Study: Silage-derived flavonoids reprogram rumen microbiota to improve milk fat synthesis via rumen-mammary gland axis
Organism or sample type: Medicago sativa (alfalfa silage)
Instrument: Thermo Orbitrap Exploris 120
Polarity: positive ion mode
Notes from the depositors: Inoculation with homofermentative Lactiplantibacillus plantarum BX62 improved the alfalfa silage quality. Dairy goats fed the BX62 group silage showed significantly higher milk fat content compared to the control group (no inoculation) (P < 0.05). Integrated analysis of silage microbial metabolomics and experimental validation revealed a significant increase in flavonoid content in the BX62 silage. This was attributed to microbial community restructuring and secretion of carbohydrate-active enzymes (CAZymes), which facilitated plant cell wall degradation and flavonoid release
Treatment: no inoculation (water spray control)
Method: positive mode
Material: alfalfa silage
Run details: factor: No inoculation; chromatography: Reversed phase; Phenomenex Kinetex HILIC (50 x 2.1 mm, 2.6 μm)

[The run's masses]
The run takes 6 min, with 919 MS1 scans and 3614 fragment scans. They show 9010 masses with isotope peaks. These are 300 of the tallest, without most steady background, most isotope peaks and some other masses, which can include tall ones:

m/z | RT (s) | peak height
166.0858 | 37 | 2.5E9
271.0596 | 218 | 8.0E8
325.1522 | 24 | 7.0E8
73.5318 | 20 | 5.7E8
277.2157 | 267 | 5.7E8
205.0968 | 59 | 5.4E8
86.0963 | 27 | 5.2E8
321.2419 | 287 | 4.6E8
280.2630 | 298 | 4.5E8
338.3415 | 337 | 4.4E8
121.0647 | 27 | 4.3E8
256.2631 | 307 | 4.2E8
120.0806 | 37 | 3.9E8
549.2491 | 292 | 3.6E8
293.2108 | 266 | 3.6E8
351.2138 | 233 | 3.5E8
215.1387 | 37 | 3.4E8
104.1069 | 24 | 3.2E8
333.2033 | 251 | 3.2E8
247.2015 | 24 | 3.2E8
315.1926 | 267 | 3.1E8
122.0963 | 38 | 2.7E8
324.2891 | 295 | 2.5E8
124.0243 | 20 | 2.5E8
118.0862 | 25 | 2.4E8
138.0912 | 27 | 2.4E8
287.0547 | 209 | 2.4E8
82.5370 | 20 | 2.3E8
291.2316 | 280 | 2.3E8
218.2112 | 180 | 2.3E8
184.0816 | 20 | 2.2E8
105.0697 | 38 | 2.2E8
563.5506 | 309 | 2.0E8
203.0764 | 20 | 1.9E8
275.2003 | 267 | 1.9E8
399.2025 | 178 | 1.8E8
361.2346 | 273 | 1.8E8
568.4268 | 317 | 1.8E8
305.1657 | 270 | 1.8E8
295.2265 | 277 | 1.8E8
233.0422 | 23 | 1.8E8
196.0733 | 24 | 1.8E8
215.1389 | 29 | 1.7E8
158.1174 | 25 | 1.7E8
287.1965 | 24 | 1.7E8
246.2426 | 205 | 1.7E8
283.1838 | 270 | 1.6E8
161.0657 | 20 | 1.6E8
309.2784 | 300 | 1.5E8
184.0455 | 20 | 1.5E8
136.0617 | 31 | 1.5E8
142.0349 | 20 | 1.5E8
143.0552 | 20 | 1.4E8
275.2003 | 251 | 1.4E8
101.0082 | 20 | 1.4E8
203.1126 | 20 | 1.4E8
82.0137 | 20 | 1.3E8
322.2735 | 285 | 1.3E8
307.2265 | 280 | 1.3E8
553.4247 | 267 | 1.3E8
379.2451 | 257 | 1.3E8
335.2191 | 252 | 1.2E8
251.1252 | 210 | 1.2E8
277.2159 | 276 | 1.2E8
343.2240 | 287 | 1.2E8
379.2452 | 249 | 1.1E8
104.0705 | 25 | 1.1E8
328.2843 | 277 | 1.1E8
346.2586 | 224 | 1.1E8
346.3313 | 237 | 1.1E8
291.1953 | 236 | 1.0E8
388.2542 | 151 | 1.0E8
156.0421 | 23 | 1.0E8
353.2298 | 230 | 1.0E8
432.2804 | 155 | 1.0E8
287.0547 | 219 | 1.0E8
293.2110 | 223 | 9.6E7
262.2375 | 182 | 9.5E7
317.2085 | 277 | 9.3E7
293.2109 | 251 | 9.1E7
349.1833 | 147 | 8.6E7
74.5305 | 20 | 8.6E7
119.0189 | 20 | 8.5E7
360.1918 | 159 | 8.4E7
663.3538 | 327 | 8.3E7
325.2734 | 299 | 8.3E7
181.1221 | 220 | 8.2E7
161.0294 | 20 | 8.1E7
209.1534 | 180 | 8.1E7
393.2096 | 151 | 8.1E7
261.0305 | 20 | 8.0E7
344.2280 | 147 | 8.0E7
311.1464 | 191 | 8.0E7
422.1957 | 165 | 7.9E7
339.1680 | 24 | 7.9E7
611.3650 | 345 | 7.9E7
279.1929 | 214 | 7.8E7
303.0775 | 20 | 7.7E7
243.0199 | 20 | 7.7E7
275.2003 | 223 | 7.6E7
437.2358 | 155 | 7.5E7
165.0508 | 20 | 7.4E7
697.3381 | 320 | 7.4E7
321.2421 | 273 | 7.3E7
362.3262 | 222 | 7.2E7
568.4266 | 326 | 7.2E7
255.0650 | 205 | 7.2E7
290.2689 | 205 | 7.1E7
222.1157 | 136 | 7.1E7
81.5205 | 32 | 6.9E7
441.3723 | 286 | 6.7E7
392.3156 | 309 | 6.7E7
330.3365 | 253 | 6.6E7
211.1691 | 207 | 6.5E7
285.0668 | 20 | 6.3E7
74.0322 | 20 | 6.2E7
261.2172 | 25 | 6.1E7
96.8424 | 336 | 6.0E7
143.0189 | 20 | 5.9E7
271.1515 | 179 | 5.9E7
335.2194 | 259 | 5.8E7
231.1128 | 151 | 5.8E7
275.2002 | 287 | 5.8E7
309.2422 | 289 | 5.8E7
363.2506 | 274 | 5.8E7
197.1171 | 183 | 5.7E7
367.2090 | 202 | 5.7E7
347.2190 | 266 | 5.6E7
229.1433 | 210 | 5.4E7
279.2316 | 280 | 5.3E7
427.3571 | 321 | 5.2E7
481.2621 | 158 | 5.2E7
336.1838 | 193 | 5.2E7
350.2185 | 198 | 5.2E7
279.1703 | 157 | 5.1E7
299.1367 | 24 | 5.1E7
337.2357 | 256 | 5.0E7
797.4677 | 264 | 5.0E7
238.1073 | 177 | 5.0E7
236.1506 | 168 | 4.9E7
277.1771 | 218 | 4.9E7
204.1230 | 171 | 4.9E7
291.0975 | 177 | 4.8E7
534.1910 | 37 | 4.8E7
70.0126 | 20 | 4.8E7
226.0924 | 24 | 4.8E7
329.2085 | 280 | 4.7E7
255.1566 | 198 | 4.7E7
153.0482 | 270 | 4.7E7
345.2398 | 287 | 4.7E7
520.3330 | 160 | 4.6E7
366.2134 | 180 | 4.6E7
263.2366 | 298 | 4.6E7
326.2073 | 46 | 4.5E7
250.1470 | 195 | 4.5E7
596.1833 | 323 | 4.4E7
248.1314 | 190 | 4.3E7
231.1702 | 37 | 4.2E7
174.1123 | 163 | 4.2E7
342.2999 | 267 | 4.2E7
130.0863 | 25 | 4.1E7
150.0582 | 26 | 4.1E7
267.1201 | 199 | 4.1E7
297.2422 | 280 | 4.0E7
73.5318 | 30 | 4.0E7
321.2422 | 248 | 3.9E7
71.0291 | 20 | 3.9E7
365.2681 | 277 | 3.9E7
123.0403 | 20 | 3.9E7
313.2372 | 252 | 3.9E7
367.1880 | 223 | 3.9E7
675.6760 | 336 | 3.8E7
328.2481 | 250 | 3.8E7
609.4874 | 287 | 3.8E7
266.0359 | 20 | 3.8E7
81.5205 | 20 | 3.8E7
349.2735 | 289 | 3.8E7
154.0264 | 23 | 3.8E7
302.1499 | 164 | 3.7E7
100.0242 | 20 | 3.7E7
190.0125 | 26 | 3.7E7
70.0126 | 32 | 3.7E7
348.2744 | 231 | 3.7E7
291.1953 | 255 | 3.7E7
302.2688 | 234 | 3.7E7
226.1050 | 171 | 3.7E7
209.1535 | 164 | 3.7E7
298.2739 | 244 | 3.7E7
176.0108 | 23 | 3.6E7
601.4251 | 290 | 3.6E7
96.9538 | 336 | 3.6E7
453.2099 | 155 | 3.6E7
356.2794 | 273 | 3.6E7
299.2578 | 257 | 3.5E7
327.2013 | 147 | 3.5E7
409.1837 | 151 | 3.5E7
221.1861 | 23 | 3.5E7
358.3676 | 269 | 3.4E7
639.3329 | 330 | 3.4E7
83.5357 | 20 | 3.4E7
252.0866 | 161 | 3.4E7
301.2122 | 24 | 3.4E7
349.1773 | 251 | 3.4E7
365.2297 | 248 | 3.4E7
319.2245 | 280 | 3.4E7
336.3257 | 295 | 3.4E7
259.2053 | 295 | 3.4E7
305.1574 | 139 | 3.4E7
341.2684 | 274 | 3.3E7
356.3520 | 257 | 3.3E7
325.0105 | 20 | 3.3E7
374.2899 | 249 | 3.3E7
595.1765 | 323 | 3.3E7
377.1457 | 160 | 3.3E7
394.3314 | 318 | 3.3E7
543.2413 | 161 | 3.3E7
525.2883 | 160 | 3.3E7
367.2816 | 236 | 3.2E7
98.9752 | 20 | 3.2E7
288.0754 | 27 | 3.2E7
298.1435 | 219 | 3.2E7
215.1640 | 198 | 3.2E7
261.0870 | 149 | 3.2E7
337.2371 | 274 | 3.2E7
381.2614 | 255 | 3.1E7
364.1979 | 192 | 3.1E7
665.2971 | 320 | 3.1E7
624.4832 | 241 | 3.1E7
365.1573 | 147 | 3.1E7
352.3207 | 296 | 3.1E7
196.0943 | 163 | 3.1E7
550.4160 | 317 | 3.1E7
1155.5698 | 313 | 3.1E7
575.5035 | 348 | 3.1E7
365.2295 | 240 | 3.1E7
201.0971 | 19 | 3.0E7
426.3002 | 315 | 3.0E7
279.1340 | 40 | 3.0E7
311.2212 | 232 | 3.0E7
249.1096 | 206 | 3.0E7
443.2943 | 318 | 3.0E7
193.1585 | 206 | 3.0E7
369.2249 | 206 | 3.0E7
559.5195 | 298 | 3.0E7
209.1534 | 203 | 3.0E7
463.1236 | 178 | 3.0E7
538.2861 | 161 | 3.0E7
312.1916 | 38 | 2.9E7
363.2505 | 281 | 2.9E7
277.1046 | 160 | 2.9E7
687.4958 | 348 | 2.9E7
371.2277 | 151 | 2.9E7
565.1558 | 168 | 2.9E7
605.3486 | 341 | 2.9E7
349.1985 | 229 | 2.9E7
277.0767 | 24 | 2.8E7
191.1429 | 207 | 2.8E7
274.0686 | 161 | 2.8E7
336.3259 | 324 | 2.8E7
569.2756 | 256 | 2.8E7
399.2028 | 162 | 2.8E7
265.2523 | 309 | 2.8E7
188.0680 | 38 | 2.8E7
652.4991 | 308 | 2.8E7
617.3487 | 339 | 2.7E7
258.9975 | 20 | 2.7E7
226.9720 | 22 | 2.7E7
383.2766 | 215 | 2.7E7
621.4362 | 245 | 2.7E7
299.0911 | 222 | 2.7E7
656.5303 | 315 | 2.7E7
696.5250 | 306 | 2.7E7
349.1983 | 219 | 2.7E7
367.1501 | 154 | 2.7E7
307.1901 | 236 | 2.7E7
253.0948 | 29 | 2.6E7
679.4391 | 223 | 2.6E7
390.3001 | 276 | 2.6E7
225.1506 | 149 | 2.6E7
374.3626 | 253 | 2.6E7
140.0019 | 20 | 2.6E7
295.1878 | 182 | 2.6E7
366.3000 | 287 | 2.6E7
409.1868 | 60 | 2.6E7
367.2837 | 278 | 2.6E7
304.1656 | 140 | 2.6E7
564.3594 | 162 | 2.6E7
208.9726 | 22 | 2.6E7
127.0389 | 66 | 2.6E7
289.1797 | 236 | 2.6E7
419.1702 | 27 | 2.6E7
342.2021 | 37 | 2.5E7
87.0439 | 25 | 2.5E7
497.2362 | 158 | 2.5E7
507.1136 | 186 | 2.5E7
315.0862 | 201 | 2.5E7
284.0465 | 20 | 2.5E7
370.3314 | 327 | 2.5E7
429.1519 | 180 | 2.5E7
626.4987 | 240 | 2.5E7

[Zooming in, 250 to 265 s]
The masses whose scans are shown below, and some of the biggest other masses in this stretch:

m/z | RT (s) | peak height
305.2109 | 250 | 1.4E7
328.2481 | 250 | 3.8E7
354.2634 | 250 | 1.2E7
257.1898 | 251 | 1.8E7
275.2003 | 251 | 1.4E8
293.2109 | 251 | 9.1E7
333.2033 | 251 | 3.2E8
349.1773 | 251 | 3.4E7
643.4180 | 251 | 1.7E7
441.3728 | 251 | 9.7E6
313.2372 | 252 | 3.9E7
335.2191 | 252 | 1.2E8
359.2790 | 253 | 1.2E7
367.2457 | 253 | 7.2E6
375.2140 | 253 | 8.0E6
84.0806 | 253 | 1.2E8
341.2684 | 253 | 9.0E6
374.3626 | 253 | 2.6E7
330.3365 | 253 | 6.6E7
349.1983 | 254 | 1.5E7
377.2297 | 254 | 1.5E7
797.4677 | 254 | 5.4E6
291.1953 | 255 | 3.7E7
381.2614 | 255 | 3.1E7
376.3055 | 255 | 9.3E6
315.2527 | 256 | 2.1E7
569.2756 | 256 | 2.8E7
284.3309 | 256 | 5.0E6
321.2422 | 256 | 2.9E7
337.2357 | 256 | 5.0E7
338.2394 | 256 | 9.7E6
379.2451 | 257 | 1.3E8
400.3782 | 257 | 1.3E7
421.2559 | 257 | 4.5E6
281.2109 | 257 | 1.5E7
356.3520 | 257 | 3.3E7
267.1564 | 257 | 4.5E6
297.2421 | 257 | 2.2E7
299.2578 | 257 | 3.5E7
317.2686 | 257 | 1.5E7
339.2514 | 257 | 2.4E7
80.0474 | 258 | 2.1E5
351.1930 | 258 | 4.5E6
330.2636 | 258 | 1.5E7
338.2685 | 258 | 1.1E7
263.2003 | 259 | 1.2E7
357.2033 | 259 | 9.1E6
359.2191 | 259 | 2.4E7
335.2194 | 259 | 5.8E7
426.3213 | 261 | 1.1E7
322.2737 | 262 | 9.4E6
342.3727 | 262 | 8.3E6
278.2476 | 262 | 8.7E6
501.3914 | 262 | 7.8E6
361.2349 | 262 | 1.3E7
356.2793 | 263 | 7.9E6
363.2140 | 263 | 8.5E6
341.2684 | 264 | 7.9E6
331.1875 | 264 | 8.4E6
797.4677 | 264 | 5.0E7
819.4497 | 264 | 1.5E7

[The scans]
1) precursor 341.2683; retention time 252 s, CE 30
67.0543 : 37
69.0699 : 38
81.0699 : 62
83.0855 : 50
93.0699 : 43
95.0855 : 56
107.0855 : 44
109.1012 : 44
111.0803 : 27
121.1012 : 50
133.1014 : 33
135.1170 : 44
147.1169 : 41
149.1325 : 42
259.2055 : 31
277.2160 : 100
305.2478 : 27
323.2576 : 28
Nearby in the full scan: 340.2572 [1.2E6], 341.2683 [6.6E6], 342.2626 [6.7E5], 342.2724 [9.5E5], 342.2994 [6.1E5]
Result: Likely formula C20H36O4 ([M+H]+, ion C20H37O4+).
Peak formulas, by exact mass: m/z 323.2576 C20H35O3+ loss of H2O | m/z 305.2478 C20H33O2+ loss of 2 H2O | m/z 277.2160 C18H29O2+ | m/z 259.2055 C18H27O+ | m/z 149.1325 C11H17+ | m/z 147.1169 C11H15+ | m/z 135.1170 C10H15+ | m/z 133.1014 C10H13+ | m/z 121.1012 C9H13+ | m/z 111.0803 C7H11O+ | m/z 109.1012 C8H13+ | m/z 107.0855 C8H11+ | m/z 95.0855 C7H11+ | m/z 93.0699 C7H9+ | m/z 83.0855 C6H11+ | m/z 81.0699 C6H9+ | m/z 69.0699 C5H9+ | m/z 67.0543 C5H7+
Candidates for C20H36O4 [M+H]+, with the chance of each: dimethyl (E)-octadec-9-enedioate, COC(=O)CCCCCCCC=CCCCCCCCC(=O)OC: 43% | other: 57%

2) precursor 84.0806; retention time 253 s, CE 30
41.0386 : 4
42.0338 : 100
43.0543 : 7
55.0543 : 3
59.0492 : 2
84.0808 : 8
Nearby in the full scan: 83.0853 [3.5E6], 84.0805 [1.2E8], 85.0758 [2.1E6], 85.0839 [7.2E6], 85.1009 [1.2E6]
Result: Composition C5H10N+; not identified further. Class: Organonitrogen compounds.
Peak formulas, by exact mass: m/z 84.0808 precursor | m/z 43.0543 C3H7+ loss of C2H3N | m/z 42.0338 C2H4N+ loss of C3H6

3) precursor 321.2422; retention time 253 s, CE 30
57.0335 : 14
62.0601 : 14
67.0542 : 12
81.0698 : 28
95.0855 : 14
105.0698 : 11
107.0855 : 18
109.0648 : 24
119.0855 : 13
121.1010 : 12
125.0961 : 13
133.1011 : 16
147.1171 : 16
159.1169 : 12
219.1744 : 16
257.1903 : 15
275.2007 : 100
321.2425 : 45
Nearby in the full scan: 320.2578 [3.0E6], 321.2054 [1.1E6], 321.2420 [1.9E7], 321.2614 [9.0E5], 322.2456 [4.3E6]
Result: A weak lead: FA 18:4;O ethyl ester, C20H32O3, [M+H]+.
Peak formulas, by exact mass: m/z 321.2425 precursor | m/z 275.2007 C18H27O2+ loss of C2H6O | m/z 257.1903 C18H25O+ | m/z 219.1744 C15H23O+ | m/z 159.1169 C12H15+ | m/z 147.1171 C11H15+ | m/z 133.1011 C10H13+ | m/z 125.0961 C8H13O+ | m/z 121.1010 C9H13+ | m/z 119.0855 C9H11+ | m/z 109.0648 C7H9O+ | m/z 107.0855 C8H11+ | m/z 105.0698 C8H9+ | m/z 95.0855 C7H11+ | m/z 81.0698 C6H9+ | m/z 67.0542 C5H7+ | m/z 57.0335 C3H5O+

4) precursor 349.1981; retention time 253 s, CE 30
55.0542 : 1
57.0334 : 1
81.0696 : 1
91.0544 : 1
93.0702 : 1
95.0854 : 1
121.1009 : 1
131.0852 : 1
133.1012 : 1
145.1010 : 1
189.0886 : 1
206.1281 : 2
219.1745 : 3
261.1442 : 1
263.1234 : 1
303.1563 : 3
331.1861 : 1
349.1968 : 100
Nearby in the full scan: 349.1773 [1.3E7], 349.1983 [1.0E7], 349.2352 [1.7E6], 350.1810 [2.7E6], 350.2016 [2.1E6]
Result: Tentative composition C18H30NaO5+. This ion alone may not settle the call. The spectrum may be mixed.
Peak formulas, by exact mass: m/z 349.1968 precursor | m/z 303.1563 C16H24NaO4+ loss of C2H6O | m/z 219.1745 C15H23O+ | m/z 189.0886 C10H14NaO2+ | m/z 145.1010 C11H13+ | m/z 133.1012 C10H13+ | m/z 131.0852 C10H11+ | m/z 121.1009 C9H13+ | m/z 95.0854 C7H11+ | m/z 93.0702 C7H9+ | m/z 91.0544 C7H7+ | m/z 81.0696 C6H9+ | m/z 57.0334 C3H5O+ | m/z 55.0542 C4H7+

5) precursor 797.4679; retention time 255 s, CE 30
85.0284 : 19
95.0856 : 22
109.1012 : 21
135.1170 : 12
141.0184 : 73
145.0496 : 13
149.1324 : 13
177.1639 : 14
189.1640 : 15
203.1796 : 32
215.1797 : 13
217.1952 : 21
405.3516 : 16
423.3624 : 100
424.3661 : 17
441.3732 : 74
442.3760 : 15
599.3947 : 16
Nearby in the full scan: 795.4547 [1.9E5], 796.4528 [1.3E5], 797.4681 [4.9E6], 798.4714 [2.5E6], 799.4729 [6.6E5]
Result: [M+H]+ of C42H68O14; a weak lead is Soyasaponin III, CC1(C)CC(O)C2(C)CCC3(C)C(=CCC4C5(C)CCC(OC6OC(C(=O)O)C(O)C(O)C6OC6OC(CO)C(O)C(O)C6O)C(C)(CO)C5CCC43C)C2C1 or something close to it.
Peak formulas, by exact mass: m/z 599.3947 C36H55O7+ | m/z 441.3732 C30H49O2+ | m/z 423.3624 C30H47O+ | m/z 405.3516 C30H45+ | m/z 217.1952 C16H25+ | m/z 215.1797 C16H23+ | m/z 203.1796 C15H23+ | m/z 189.1640 C14H21+ | m/z 177.1639 C13H21+ | m/z 149.1324 C11H17+ | m/z 145.0496 C6H9O4+ | m/z 141.0184 C6H5O4+ | m/z 135.1170 C10H15+ | m/z 109.1012 C8H13+ | m/z 95.0856 C7H11+ | m/z 85.0284 C4H5O2+
Candidates for C42H68O14 [M+H]+, with the chance of each: Soyasaponin III, CC1(C)CC(O)C2(C)CCC3(C)C(=CCC4C5(C)CCC(OC6OC(C(=O)O)C(O)C(O)C6OC6OC(CO)C(O)C(O)C6O)C(C)(CO)C5CCC43C)C2C1: 29% | other: 71%

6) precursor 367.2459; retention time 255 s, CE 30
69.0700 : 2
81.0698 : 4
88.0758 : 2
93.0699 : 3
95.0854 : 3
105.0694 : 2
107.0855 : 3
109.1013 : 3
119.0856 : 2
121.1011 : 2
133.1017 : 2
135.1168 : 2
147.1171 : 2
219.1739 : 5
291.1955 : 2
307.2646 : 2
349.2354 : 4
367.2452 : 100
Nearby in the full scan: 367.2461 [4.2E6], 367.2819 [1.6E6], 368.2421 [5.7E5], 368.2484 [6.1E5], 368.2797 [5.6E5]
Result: Neutral losses: H2O to 349.2354. Low-mass fragments fit 147.1171 C11H15+, 135.1168 C10H15+, 133.1017 C10H13+, 121.1011 C9H13+, 119.0856 C9H11+, 109.1013 C8H13+, 107.0855 C8H11+, 105.0694 C8H9+, 95.0854 C7H11+, 93.0699 C7H9+, 88.0758 C4H10NO+, 81.0698 C6H9+, 69.0700 C5H9+.

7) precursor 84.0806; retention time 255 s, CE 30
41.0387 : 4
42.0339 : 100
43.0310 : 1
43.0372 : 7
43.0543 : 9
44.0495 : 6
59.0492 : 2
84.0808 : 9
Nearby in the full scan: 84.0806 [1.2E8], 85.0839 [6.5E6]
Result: Composition C5H10N+; not identified further. Class: Organonitrogen compounds. May be an in-source fragment.
Peak formulas, by exact mass: m/z 84.0808 precursor | m/z 44.0495 C2H6N+ loss of C3H4 | m/z 43.0543 C3H7+ loss of C2H3N | m/z 42.0339 C2H4N+ loss of C3H6 | m/z 41.0387 C3H5+ loss of C2H5N

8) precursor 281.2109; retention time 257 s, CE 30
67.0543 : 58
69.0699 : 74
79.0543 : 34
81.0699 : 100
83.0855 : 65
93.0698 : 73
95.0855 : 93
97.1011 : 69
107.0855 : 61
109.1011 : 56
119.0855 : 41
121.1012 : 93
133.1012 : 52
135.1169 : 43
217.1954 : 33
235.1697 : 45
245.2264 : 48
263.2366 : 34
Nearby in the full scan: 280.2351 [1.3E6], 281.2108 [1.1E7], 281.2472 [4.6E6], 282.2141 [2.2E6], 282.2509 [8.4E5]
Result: Composition C17H29O3+; not identified further.
Peak formulas, by exact mass: m/z 235.1697 C15H23O2+ loss of C2H6O | m/z 217.1954 C16H25+ loss of CH2O2 + H2O | m/z 135.1169 C10H15+ | m/z 133.1012 C10H13+ | m/z 121.1012 C9H13+ | m/z 119.0855 C9H11+ | m/z 109.1011 C8H13+ | m/z 107.0855 C8H11+ | m/z 97.1011 C7H13+ | m/z 95.0855 C7H11+ | m/z 93.0698 C7H9+ | m/z 83.0855 C6H11+ | m/z 81.0699 C6H9+ | m/z 79.0543 C6H7+ | m/z 69.0699 C5H9+ | m/z 67.0543 C5H7+

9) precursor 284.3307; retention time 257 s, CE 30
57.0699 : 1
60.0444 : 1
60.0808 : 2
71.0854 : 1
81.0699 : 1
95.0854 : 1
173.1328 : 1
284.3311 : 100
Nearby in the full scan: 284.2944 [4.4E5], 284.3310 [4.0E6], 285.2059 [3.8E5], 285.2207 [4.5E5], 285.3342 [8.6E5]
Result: Likely cetrimonium, CCCCCCCCCCCCCCCC[N+](C)(C)C or a close isomer (C19H42N, [M]+). Class: Organonitrogen compounds.
Peak formulas, by exact mass: m/z 284.3311 precursor | m/z 71.0854 C5H11+ | m/z 60.0808 C3H10N+ | m/z 57.0699 C4H9+

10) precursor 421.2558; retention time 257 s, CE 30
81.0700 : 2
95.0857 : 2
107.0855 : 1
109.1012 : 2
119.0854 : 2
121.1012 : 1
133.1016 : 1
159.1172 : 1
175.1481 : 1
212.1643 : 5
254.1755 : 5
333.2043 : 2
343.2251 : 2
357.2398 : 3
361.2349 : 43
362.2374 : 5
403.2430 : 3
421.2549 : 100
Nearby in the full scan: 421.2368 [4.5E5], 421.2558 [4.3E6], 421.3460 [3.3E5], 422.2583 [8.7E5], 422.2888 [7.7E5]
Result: Likely formula C22H38O6 ([M+Na]+, ion C22H38NaO6+). Class: Prenol lipids.
Peak formulas, by exact mass: m/z 421.2549 precursor | m/z 361.2349 C20H34NaO4+ loss of C2H4O2 | m/z 357.2398 C21H34NaO3+ loss of CH2O2 + H2O | m/z 343.2251 C20H32NaO3+ loss of C2H6O3 | m/z 333.2043 C18H30NaO4+ loss of C4H8O2 | m/z 95.0857 C7H11+ | m/z 81.0700 C6H9+

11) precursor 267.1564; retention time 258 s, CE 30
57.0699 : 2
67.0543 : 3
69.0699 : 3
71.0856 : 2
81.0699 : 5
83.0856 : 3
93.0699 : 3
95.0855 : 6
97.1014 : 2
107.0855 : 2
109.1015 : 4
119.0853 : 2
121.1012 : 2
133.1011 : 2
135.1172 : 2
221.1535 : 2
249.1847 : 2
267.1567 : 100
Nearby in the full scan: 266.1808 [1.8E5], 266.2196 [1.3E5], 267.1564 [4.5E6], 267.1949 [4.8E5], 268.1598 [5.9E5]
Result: Low-mass fragments fit 109.1015 C8H13+, 97.1014 C7H13+, 95.0855 C7H11+, 83.0856 C6H11+, 81.0699 C6H9+, 71.0856 C5H11+, 69.0699 C5H9+, 67.0543 C5H7+, 57.0699 C4H9+. Candidate ion formulas, none certain: C13H24NaO4+, score 0.36.

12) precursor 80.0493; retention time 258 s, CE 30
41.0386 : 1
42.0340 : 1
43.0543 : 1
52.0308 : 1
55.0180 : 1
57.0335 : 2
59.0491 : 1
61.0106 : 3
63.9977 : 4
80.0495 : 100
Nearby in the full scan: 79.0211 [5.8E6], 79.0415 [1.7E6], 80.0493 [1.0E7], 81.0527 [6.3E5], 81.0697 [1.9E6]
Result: Tentative composition C5H6N+.

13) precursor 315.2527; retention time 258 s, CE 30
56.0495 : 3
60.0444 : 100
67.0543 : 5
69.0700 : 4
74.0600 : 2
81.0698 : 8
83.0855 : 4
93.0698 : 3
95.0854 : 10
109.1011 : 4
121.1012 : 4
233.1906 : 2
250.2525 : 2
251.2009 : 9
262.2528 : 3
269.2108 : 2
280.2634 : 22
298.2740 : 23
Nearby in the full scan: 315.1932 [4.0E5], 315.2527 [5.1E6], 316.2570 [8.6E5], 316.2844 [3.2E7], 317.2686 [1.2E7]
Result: Tentative composition C18H35O4+. This ion alone may not settle the call. Some main peaks are unassigned, so the spectrum may be mixed.

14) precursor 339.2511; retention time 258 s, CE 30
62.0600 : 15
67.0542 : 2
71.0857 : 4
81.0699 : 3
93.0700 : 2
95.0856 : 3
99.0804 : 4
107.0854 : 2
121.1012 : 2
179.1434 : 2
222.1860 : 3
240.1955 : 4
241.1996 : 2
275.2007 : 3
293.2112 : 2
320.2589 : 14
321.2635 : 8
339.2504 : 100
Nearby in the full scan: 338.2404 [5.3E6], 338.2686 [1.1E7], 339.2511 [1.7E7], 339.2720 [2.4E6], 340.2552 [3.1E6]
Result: Composition C18H36NaO4+; not identified further. A better scan would help confirm this.

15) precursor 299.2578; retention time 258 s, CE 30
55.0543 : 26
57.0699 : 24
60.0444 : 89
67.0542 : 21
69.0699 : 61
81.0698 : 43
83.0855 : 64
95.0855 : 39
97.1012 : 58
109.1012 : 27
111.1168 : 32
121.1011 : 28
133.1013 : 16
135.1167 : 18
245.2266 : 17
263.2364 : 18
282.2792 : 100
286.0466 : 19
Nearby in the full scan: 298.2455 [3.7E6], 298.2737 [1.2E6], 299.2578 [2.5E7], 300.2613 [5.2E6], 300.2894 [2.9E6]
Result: Composition C18H35O3+; not identified further.
Peak formulas, by exact mass: m/z 263.2364 C18H31O+ loss of 2 H2O | m/z 245.2266 C18H29+ loss of 3 H2O | m/z 135.1167 C10H15+ | m/z 133.1013 C10H13+ | m/z 121.1011 C9H13+ | m/z 111.1168 C8H15+ | m/z 109.1012 C8H13+ | m/z 97.1012 C7H13+ | m/z 95.0855 C7H11+ | m/z 83.0855 C6H11+ | m/z 81.0698 C6H9+ | m/z 69.0699 C5H9+ | m/z 67.0542 C5H7+ | m/z 57.0699 C4H9+ | m/z 55.0543 C4H7+

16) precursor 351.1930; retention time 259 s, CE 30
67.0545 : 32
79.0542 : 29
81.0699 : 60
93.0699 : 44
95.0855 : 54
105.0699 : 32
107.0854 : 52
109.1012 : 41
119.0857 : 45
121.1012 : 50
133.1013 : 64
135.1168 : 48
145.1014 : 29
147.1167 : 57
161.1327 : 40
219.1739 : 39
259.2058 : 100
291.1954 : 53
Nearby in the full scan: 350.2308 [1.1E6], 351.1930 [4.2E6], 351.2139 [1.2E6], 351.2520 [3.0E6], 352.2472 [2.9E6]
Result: Tentative composition C18H32KO4+. This ion alone may not settle the call. The spectrum may be mixed.
Peak formulas, by exact mass: m/z 259.2058 C18H27O+ | m/z 219.1739 C15H23O+ | m/z 161.1327 C12H17+ | m/z 147.1167 C11H15+ | m/z 145.1014 C11H13+ | m/z 135.1168 C10H15+ | m/z 133.1013 C10H13+ | m/z 121.1012 C9H13+ | m/z 119.0857 C9H11+ | m/z 109.1012 C8H13+ | m/z 107.0854 C8H11+ | m/z 105.0699 C8H9+ | m/z 95.0855 C7H11+ | m/z 93.0699 C7H9+ | m/z 81.0699 C6H9+ | m/z 79.0542 C6H7+ | m/z 67.0545 C5H7+

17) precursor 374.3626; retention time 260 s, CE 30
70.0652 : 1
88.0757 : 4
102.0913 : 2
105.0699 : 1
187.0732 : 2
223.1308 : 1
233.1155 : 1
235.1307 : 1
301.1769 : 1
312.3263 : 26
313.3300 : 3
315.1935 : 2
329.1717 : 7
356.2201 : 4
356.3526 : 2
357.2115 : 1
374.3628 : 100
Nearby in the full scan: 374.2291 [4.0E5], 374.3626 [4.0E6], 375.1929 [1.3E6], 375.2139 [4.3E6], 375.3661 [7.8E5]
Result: Tentative composition C22H48NO3+. This ion alone may not settle the call.
Peak formulas, by exact mass: m/z 374.3628 precursor | m/z 356.3526 C22H46NO2+ loss of H2O | m/z 312.3263 C20H42NO+ loss of C2H6O2 | m/z 102.0913 C5H12NO+ | m/z 88.0757 C4H10NO+

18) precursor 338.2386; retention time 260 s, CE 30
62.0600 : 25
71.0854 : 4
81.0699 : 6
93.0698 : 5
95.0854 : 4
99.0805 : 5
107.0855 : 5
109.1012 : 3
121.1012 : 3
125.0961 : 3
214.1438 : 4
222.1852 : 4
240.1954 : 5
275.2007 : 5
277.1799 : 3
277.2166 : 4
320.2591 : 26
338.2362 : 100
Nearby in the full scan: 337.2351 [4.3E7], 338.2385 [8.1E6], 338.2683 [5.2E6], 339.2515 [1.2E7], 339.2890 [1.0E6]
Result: Low-mass fragments fit 125.0961 C8H13O+, 121.1012 C9H13+, 109.1012 C8H13+, 107.0855 C8H11+, 99.0805 C6H11O+, 95.0854 C7H11+, 93.0698 C7H9+, 81.0699 C6H9+, 71.0854 C5H11+, 62.0600 C2H8NO+.

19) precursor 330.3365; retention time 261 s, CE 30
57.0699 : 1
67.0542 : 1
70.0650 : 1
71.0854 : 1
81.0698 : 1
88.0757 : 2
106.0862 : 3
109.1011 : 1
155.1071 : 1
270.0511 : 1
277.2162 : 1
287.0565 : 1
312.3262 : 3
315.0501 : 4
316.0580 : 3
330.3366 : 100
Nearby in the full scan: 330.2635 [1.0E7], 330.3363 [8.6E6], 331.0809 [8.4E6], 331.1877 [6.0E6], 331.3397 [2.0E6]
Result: Composition C20H44NO2+; not identified further. The spectrum may be mixed.
Peak formulas, by exact mass: m/z 330.3366 precursor | m/z 312.3262 C20H42NO+ loss of H2O | m/z 109.1011 C8H13+ | m/z 81.0698 C6H9+ | m/z 71.0854 C5H11+ | m/z 67.0542 C5H7+ | m/z 57.0699 C4H9+

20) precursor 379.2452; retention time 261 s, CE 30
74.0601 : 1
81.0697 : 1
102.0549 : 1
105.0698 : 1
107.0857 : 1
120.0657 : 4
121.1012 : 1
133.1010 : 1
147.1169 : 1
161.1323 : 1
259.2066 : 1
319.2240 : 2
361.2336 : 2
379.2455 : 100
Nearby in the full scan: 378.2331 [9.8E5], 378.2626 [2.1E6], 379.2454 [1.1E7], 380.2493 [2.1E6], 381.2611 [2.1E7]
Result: Tentative composition C20H36NaO5+. A better scan would help confirm this.

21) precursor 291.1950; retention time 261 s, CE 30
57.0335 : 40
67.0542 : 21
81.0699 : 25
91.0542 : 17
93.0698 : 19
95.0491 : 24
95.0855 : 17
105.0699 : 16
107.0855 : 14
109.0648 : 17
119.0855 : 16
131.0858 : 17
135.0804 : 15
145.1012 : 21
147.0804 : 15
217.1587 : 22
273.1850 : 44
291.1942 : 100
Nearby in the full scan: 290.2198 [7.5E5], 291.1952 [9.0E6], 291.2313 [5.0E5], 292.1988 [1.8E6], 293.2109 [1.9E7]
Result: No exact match. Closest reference: FA 18:3;O2 ([M+H-H2O]+ 293.2111), shifted by -2.0157 (-H2). That gives C18H27O3+. Treat the relationship as a lead only.
Peak formulas, by exact mass: m/z 291.1942 precursor | m/z 273.1850 C18H25O2+ loss of H2O | m/z 147.0804 C10H11O+ | m/z 145.1012 C11H13+ | m/z 135.0804 C9H11O+ | m/z 131.0858 C10H11+ | m/z 119.0855 C9H11+ | m/z 109.0648 C7H9O+ | m/z 107.0855 C8H11+ | m/z 105.0699 C8H9+ | m/z 95.0855 C7H11+ | m/z 95.0491 C6H7O+ | m/z 93.0698 C7H9+ | m/z 91.0542 C7H7+ | m/z 81.0699 C6H9+ | m/z 67.0542 C5H7+ | m/z 57.0335 C3H5O+

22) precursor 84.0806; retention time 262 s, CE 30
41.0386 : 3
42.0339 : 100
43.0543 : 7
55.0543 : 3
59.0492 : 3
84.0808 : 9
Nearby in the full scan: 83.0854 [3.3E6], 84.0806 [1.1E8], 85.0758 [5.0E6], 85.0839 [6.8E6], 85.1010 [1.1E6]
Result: Composition C5H10N+; not identified further. Class: Organonitrogen compounds. May be an in-source fragment.
Peak formulas, by exact mass: m/z 84.0808 precursor | m/z 43.0543 C3H7+ loss of C2H3N | m/z 42.0339 C2H4N+ loss of C3H6

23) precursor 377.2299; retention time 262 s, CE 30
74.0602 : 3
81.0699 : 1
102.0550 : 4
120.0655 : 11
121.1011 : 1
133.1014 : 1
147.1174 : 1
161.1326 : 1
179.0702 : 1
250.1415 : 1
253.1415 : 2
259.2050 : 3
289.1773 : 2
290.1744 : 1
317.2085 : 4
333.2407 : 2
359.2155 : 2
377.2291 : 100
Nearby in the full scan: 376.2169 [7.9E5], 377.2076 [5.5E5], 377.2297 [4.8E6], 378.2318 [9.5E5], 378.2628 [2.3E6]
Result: Likely formula C20H34O5 ([M+Na]+, ion C20H34NaO5+). A better scan would help confirm this.
Peak formulas, by exact mass: m/z 377.2291 precursor | m/z 333.2407 C19H34NaO3+ loss of CO2 | m/z 317.2085 C18H30NaO3+ loss of C2H4O2 | m/z 289.1773 C16H26NaO3+ loss of C4H8O2 | m/z 259.2050 C18H27O+ | m/z 253.1415 C12H22NaO4+ | m/z 179.0702 C10H11O3+ | m/z 161.1326 C12H17+ | m/z 147.1174 C11H15+ | m/z 133.1014 C10H13+ | m/z 121.1011 C9H13+ | m/z 81.0699 C6H9+

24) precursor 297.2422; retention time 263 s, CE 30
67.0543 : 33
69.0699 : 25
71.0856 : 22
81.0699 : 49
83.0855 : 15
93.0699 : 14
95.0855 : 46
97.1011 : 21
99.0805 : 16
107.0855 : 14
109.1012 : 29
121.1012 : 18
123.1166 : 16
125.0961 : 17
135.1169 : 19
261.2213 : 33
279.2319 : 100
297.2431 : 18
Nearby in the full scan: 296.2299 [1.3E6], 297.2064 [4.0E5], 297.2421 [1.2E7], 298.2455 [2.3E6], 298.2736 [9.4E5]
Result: Composition C18H33O3+; not identified further.
Peak formulas, by exact mass: m/z 297.2431 precursor | m/z 279.2319 C18H31O2+ loss of H2O | m/z 261.2213 C18H29O+ loss of 2 H2O | m/z 135.1169 C10H15+ | m/z 125.0961 C8H13O+ | m/z 123.1166 C9H15+ | m/z 121.1012 C9H13+ | m/z 109.1012 C8H13+ | m/z 107.0855 C8H11+ | m/z 99.0805 C6H11O+ | m/z 97.1011 C7H13+ | m/z 95.0855 C7H11+ | m/z 93.0699 C7H9+ | m/z 83.0855 C6H11+ | m/z 81.0699 C6H9+ | m/z 71.0856 C5H11+ | m/z 69.0699 C5H9+ | m/z 67.0543 C5H7+

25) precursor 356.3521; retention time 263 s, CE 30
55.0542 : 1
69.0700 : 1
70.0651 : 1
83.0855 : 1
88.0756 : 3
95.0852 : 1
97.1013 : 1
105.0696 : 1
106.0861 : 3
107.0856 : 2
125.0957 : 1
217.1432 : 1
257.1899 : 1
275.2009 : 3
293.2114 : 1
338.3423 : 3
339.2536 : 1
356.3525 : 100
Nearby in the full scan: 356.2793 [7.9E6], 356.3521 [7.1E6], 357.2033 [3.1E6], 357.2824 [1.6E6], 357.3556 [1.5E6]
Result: Tentative composition C22H46NO2+. The spectrum may be mixed.
Peak formulas, by exact mass: m/z 356.3525 precursor | m/z 338.3423 C22H44NO+ loss of H2O | m/z 125.0957 C8H13O+ | m/z 107.0856 C8H11+ | m/z 106.0861 C4H12NO2+ | m/z 105.0696 C8H9+ | m/z 97.1013 C7H13+ | m/z 95.0852 C7H11+ | m/z 88.0756 C4H10NO+ | m/z 83.0855 C6H11+ | m/z 70.0651 C4H8N+ | m/z 69.0700 C5H9+ | m/z 55.0542 C4H7+

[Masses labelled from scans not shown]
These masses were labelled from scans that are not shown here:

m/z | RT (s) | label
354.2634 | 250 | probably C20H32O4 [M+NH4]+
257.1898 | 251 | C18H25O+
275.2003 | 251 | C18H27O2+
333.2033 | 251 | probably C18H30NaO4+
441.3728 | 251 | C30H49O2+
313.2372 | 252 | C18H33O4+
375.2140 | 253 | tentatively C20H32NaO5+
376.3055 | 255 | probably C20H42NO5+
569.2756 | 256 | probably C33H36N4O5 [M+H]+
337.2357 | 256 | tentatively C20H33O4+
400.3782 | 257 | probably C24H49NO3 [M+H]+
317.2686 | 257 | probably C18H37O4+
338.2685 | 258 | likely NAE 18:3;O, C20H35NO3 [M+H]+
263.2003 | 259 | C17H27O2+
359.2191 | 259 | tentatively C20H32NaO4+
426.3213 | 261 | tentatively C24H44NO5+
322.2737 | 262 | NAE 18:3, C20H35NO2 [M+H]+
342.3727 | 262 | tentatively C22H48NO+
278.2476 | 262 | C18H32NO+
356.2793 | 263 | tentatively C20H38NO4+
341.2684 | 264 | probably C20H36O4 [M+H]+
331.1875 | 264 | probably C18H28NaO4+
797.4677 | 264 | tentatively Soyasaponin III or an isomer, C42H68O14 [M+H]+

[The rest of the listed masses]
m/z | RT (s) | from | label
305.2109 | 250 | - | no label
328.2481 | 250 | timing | probably [M+NH4]+ of the molecule that gives 333.2033 (C18H30O4)
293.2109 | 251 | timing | probably [M+H-H2O]+ of the molecule that gives 333.2033 (C18H30O4)
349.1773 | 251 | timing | probably [M+K]+ of the molecule that gives 333.2033 (C18H30O4)
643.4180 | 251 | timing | probably [2M+Na]+ of the molecule that gives 333.2033 (C18H30O4)
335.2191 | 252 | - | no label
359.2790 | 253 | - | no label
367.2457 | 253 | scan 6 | no label
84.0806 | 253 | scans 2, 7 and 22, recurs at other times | C5H10N+ (perhaps background, or a peak's tail)
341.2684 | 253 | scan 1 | probably C20H36O4 [M+H]+
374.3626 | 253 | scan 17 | tentatively C22H48NO3+
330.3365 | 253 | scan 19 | C20H44NO2+ (the spectrum may be mixed)
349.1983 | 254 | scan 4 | tentatively C18H30NaO5+ (the spectrum may be mixed)
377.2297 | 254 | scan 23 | probably C20H34O5 [M+Na]+
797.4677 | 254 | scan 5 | tentatively Soyasaponin III or an isomer, C42H68O14 [M+H]+
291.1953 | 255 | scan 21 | C18H27O3+
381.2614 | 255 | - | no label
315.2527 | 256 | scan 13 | tentatively C18H35O4+ (the spectrum may be mixed)
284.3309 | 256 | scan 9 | likely cetrimonium or an isomer, C19H42N [M]+, usually a lab contaminant
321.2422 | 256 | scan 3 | tentatively FA 18:4;O ethyl ester, C20H32O3 [M+H]+
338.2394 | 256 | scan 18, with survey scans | probably an isotope peak of 337.2357
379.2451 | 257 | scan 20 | tentatively C20H36NaO5+
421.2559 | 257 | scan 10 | probably C22H38O6 [M+Na]+
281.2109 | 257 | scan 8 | C17H29O3+
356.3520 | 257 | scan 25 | tentatively C22H46NO2+ (the spectrum may be mixed)
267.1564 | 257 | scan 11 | no label
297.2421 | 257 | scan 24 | C18H33O3+
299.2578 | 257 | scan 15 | C18H35O3+
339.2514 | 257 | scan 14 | probably C18H36NaO4+
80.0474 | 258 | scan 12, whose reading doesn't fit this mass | no label
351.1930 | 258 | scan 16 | tentatively C18H32KO4+ (the spectrum may be mixed), which with 335.2194 and 330.2636 fits [M+K]+ of C18H32O4
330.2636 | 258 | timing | probably [M+NH4]+ of the molecule that gives 351.1930 (tentatively C18H32O4)
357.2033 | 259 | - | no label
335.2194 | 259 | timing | probably [M+Na]+ of the molecule that gives 351.1930 (tentatively C18H32O4)
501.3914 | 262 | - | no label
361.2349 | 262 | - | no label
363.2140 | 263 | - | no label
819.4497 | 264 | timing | probably [M+Na]+ of the molecule that gives 797.4677 (tentatively Soyasaponin III or an isomer)

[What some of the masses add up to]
- At 251 s, 5 masses probably come from one molecule, C18H30O4: 333.2033 [M+Na]+, 328.2481 [M+NH4]+, 349.1773 [M+K]+, 293.2109 [M+H-H2O]+ and 643.4180 [2M+Na]+.
- At 258 s, 3 masses probably come from one molecule, C18H32O4: 351.1930 [M+K]+, 335.2194 [M+Na]+ and 330.2636 [M+NH4]+.
- At 264 s, 2 masses probably come from one molecule, tentatively Soyasaponin III or an isomer (C42H68O14): 797.4677 [M+H]+ and 819.4497 [M+Na]+.